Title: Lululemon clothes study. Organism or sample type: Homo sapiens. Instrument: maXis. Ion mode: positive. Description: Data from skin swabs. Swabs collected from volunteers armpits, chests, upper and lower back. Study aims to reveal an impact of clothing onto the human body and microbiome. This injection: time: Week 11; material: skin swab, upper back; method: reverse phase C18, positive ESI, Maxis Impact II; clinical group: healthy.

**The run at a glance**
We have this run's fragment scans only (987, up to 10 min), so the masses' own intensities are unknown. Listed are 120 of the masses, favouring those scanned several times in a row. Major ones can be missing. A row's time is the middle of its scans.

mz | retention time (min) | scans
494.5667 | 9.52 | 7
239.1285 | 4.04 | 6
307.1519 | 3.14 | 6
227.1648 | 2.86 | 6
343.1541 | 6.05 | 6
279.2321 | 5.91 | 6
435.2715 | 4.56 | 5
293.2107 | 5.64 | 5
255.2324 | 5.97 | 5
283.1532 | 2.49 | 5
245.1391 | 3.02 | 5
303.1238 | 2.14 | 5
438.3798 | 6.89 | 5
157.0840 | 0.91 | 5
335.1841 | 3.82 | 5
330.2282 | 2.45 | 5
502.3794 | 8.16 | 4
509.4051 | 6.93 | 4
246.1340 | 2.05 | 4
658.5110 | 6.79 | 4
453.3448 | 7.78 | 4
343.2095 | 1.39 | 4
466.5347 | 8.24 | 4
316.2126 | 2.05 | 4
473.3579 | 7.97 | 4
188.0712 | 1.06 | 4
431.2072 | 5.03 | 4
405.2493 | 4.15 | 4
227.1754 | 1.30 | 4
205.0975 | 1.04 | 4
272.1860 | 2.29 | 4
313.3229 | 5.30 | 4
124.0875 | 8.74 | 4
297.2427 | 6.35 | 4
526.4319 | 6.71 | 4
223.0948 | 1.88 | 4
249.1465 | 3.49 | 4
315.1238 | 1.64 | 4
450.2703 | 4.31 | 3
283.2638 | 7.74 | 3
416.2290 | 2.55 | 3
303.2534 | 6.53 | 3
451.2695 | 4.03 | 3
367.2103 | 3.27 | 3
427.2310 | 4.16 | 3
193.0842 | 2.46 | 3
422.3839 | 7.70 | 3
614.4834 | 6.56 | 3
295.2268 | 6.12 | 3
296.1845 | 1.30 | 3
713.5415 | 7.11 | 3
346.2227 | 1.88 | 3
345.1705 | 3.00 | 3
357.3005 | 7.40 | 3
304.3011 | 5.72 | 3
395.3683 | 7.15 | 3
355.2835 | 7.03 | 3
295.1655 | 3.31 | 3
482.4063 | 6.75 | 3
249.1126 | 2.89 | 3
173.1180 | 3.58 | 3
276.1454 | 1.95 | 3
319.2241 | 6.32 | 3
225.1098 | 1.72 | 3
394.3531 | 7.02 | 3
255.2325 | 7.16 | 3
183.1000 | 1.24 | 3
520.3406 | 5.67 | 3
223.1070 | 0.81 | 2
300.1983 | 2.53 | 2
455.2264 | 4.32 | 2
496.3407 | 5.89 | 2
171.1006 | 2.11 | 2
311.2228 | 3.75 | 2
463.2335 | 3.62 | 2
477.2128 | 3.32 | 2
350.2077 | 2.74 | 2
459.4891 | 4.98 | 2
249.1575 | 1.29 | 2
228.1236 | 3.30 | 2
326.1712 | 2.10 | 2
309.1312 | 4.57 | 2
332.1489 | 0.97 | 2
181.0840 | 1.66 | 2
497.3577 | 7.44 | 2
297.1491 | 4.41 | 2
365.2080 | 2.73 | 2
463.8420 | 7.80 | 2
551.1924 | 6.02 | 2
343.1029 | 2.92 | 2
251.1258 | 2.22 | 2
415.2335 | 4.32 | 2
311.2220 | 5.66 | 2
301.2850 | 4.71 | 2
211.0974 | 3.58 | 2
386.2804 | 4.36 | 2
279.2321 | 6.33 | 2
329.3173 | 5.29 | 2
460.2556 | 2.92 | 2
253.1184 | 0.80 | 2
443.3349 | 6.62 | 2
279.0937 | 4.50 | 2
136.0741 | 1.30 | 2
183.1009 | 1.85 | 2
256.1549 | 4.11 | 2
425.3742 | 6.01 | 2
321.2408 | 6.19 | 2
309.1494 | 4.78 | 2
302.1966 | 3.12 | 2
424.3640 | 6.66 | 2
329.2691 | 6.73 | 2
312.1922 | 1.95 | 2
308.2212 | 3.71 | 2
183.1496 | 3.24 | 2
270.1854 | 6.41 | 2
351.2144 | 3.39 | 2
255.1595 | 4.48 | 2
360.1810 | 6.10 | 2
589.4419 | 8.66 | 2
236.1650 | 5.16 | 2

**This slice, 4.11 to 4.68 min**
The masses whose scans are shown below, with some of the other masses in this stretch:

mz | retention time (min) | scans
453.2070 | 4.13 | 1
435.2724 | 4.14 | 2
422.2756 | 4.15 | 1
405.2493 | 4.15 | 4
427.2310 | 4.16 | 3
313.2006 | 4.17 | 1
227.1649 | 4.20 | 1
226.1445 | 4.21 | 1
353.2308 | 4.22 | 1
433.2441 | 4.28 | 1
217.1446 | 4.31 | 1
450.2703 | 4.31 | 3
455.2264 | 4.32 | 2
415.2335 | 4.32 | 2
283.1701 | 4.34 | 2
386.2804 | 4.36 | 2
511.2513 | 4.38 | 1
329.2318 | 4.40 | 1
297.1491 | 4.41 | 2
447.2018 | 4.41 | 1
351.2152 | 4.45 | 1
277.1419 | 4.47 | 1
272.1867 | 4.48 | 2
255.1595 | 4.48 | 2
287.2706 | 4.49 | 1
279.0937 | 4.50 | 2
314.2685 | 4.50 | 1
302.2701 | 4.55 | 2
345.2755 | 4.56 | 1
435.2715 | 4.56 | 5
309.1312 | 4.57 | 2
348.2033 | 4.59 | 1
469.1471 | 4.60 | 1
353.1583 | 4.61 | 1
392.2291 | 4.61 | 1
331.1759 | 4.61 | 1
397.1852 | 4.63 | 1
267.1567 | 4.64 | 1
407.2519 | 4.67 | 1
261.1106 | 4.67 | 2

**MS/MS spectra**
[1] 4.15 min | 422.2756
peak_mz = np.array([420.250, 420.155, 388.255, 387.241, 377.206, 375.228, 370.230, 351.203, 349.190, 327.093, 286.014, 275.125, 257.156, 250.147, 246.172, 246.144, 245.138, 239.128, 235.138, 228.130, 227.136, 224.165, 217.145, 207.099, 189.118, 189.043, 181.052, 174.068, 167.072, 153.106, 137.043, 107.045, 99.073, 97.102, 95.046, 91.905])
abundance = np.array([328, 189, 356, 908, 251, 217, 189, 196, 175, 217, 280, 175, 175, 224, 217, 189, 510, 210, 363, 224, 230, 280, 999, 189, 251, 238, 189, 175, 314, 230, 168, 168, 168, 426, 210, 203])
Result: The ion is C20H40NO8+. This scan alone may not settle the call.

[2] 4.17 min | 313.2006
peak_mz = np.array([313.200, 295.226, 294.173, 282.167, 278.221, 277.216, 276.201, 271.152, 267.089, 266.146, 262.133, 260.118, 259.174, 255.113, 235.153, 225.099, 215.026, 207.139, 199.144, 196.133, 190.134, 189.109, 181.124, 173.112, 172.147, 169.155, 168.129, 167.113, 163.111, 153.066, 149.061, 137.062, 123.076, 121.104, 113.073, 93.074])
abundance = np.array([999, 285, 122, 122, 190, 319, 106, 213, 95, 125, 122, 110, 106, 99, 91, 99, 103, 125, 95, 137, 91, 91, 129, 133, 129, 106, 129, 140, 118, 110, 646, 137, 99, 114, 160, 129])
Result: Tentative composition C15H30NaO5+. Another ion of the same compound would help confirm this. Much of the strong signal is not assigned to this ion.

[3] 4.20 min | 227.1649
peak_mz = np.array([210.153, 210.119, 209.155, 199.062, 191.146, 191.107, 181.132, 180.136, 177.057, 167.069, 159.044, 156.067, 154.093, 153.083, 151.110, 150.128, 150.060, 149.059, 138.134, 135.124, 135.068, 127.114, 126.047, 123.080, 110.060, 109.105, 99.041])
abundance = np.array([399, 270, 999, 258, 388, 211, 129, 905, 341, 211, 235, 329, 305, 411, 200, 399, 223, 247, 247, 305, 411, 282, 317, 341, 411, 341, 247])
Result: Tentative composition C13H23O3+. This scan alone may not settle the call.

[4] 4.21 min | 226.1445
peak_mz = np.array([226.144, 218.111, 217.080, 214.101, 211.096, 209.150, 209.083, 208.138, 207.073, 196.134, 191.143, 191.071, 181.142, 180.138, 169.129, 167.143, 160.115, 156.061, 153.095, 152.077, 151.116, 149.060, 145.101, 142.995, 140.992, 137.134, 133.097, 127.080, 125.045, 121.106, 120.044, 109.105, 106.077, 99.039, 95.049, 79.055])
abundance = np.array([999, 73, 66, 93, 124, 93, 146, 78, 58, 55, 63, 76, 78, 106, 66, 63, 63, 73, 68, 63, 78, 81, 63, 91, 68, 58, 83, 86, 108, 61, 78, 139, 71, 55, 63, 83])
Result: Tentative composition C12H20NO3+.

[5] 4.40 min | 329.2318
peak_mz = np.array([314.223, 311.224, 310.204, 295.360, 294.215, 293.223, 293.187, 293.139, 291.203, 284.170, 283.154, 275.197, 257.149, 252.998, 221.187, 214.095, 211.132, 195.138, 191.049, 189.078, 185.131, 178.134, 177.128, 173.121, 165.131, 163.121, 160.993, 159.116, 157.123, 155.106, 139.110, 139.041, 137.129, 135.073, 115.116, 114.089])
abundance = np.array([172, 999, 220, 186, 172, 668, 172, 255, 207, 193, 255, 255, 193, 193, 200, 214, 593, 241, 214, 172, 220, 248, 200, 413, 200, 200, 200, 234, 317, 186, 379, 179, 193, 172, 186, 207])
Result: Tentative composition C18H33O5+. This scan alone may not settle the call. Much of the strong signal is not assigned to this ion.

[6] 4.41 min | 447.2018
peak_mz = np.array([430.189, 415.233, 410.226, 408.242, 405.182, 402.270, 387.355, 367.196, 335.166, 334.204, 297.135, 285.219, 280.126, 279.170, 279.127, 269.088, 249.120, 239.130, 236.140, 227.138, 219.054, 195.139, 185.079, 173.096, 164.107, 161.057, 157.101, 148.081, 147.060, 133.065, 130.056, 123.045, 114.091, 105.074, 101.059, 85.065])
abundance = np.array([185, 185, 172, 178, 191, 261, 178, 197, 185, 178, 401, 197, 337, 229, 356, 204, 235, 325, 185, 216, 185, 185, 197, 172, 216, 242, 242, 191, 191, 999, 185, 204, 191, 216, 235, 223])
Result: Tentative composition C24H31O8+. This scan alone may not settle the call.

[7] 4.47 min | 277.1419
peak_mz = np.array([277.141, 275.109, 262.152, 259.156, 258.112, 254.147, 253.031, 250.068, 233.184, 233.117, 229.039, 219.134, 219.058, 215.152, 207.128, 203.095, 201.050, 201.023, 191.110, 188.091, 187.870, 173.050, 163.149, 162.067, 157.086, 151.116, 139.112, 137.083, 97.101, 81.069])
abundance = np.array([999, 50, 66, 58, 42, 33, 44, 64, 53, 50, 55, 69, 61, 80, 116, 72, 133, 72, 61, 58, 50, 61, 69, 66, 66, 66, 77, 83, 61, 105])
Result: Tentative composition C14H22NaO4+. Another ion of the same compound would help confirm this.

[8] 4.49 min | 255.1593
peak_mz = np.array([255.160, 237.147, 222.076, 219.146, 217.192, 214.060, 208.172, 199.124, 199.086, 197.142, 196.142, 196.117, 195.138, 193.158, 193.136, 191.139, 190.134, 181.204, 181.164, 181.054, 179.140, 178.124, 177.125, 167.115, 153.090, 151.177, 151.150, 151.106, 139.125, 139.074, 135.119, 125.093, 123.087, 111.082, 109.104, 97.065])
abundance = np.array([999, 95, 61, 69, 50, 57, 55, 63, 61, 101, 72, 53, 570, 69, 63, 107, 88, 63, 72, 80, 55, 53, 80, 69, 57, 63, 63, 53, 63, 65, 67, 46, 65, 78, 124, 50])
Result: Tentative composition C14H23O4+.

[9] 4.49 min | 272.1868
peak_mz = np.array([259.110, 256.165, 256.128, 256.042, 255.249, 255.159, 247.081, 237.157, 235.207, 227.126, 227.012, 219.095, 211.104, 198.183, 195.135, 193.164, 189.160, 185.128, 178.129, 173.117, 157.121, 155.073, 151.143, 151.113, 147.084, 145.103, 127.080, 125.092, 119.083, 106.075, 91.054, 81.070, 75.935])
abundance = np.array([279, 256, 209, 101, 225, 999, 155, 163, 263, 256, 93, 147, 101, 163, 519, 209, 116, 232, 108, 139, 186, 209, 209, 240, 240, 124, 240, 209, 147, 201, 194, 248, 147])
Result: Tentative composition C14H26NO4+. This scan alone may not settle the call. Much of the strong signal is not assigned to this ion.

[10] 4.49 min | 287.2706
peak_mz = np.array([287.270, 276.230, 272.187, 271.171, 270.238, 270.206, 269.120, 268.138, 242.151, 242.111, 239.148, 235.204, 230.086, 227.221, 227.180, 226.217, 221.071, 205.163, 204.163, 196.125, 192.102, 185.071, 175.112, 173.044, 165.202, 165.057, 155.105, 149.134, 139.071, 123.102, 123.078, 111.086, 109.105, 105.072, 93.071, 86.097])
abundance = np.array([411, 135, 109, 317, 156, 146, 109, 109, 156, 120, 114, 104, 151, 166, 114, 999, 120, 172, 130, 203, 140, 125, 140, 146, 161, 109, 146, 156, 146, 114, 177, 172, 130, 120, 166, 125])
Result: Tentative composition C16H35N2O2+. This scan alone may not settle the call. Much of the strong signal is not assigned to this ion.

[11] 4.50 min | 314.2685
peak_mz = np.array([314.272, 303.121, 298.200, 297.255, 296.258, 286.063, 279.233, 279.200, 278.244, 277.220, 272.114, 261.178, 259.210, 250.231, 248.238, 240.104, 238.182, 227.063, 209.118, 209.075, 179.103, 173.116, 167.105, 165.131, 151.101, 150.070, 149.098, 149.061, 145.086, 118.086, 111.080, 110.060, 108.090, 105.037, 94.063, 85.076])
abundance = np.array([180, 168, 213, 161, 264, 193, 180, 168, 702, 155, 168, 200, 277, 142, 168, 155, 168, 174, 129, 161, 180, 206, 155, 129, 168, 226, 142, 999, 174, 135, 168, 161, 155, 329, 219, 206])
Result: Tentative composition C18H36NO3+. Much of the strong signal is not assigned to this ion.

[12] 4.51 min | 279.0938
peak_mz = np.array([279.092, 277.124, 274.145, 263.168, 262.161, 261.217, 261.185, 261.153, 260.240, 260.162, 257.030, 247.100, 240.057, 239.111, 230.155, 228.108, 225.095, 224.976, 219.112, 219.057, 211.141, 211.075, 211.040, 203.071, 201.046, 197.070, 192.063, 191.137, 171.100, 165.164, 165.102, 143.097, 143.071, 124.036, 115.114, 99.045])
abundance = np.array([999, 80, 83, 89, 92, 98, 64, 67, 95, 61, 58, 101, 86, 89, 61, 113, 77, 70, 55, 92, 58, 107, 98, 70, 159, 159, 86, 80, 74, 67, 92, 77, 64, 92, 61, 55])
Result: Tentative composition C18H16OP+. This scan alone may not settle the call.

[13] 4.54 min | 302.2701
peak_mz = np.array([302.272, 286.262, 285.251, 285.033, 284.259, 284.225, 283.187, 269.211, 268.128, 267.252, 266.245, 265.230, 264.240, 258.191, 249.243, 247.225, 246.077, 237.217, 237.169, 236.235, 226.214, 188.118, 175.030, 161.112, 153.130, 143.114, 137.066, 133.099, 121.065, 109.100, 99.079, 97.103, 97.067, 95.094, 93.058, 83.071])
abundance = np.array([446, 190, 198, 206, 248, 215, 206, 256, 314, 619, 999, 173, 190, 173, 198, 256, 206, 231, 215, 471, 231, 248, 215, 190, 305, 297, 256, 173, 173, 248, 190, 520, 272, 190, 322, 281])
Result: Tentative composition C17H36NO3+. This scan alone may not settle the call.

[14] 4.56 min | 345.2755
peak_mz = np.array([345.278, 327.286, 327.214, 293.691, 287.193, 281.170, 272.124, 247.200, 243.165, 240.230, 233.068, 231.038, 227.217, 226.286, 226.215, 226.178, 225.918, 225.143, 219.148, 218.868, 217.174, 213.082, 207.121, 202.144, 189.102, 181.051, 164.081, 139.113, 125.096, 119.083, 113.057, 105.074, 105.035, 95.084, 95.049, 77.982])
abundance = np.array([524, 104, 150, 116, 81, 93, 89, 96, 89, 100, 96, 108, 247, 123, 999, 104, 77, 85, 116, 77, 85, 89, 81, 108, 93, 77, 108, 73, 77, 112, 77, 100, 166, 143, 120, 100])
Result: Tentative composition C18H37N2O4+. This scan alone may not settle the call.
Candidates for C18H36N2O4 [M+H]+, with the chance of each:
- CCCCCCCCCCCC(=O)NCCN(CCO)CC(=O)O 32%
- not listed 68%
Peak formulas, by exact mass:
- 95.049 = C6H7O+
- 95.084 = C7H11+
- 105.035 = C7H5O+
- 119.083 = C4H11N2O2+
- 125.096 = C8H13O+
- 139.113 = C9H15O+
- 202.144 = C10H20NO3+ loss of C8H17NO
- 226.178 = C13H24NO2+ loss of C5H13NO2
- 226.215 = C14H28NO+ loss of C4H9NO3
- 240.230 = C15H30NO+ loss of C3H7NO3
- 247.200 = C12H27N2O3+ loss of C6H10O
- 287.193 = C14H27N2O4+ loss of C4H10
- 345.278 = C18H37N2O4+ precursor

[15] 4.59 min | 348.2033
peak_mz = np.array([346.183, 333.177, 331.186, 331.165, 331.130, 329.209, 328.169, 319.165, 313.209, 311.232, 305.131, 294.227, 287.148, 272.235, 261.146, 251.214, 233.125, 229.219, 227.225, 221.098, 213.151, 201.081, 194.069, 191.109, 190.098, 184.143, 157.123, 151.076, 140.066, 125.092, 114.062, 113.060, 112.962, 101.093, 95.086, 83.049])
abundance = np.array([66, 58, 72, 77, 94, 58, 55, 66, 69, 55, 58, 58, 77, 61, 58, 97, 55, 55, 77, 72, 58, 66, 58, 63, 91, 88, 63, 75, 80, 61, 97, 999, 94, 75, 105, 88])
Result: Ion C16H30NO7+, likely [M+NH4]+ of C16H26O7; structure open. This scan alone may not settle the call.
Candidates for C16H26O7 [M+NH4]+, with the chance of each:
- Tetraethylene glycol dimethacrylate, C=C(C)C(=O)OCCOCCOCCOCCOC(=O)C(=C)C 37%
- not listed 63%
Peak formulas, by exact mass:
- 83.049 = C5H7O+
- 95.086 = C7H11+
- 113.060 = C6H9O2+
- 151.076 = C9H11O2+
- 157.123 = C9H17O2+ loss of C7H13NO5
- 287.148 = C14H23O6+ loss of C2H7NO

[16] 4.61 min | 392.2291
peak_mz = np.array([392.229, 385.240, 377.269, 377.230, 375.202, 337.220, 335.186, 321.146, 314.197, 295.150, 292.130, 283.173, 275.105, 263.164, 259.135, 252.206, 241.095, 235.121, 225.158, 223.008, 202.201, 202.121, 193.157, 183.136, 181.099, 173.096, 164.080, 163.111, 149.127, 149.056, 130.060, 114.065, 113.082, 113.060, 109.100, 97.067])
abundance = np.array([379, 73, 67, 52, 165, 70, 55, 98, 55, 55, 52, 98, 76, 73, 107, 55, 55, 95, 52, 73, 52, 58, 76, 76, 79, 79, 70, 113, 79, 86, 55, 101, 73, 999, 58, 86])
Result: Precursor loses NH3 to 375.202.

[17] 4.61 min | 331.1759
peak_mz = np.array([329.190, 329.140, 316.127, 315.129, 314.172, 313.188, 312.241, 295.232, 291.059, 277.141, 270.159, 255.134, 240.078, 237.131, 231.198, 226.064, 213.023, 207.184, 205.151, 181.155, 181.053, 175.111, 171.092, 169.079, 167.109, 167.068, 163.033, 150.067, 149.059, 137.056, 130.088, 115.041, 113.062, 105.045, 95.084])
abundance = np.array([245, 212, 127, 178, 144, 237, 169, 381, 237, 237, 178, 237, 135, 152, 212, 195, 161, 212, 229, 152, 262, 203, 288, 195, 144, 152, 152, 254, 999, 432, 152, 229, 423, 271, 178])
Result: Tentative composition C16H27O7+. Another ion of the same compound would help confirm this. Much of the strong signal is not assigned to this ion.

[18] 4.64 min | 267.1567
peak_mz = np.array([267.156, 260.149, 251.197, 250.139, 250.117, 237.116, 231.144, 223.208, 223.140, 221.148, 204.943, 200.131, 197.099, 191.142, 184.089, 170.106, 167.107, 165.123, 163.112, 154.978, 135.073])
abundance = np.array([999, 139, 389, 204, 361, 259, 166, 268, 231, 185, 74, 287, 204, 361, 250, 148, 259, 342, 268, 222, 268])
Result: Tentative composition C15H23O4+. This scan alone may not settle the call. Much of the strong signal is not assigned to this ion.

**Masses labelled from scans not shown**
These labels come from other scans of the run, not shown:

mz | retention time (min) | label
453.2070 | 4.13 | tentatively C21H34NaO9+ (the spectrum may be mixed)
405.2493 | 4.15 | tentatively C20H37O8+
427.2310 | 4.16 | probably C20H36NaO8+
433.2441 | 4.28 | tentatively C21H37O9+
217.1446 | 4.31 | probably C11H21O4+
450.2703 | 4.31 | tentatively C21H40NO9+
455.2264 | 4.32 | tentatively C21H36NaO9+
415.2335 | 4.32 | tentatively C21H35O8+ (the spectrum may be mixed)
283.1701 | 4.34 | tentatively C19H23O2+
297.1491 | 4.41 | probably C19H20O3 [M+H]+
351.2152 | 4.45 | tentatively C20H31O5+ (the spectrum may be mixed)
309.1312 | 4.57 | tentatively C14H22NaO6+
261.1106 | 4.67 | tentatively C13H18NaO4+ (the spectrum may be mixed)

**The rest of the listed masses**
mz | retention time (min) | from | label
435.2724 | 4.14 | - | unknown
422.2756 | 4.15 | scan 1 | probably C20H40NO8+
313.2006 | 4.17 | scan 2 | tentatively C15H30NaO5+ (the spectrum may be mixed)
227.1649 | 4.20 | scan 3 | tentatively C13H23O3+
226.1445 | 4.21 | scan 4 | tentatively C12H20NO3+
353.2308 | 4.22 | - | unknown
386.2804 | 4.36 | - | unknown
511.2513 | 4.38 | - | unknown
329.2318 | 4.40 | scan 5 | tentatively C18H33O5+ (the spectrum may be mixed)
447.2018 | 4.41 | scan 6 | tentatively C24H31O8+
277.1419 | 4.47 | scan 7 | tentatively C14H22NaO4+
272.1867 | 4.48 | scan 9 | tentatively C14H26NO4+ (the spectrum may be mixed)
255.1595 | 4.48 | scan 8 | tentatively C14H23O4+
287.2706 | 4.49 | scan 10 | tentatively C16H35N2O2+ (the spectrum may be mixed)
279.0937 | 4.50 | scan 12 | tentatively C18H16OP+
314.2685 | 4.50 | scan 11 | tentatively C18H36NO3+ (the spectrum may be mixed)
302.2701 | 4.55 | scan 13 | tentatively C17H36NO3+
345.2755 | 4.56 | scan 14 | tentatively C18H37N2O4+
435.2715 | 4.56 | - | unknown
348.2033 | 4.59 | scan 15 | probably C16H26O7 [M+NH4]+
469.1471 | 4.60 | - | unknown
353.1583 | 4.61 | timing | probably [M+Na]+ of the molecule that gives 348.2033 (C16H26O7)
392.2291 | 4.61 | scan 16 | unknown
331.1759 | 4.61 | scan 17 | tentatively C16H27O7+ (the spectrum may be mixed)
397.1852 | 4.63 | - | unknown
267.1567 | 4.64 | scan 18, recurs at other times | tentatively C15H23O4+ (the spectrum may be mixed) (perhaps background, or a peak's tail)
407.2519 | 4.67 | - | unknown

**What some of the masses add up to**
- At 4.59 min, 2 masses probably come from one molecule, C16H26O7: 348.2033 [M+NH4]+ and 353.1583 [M+Na]+.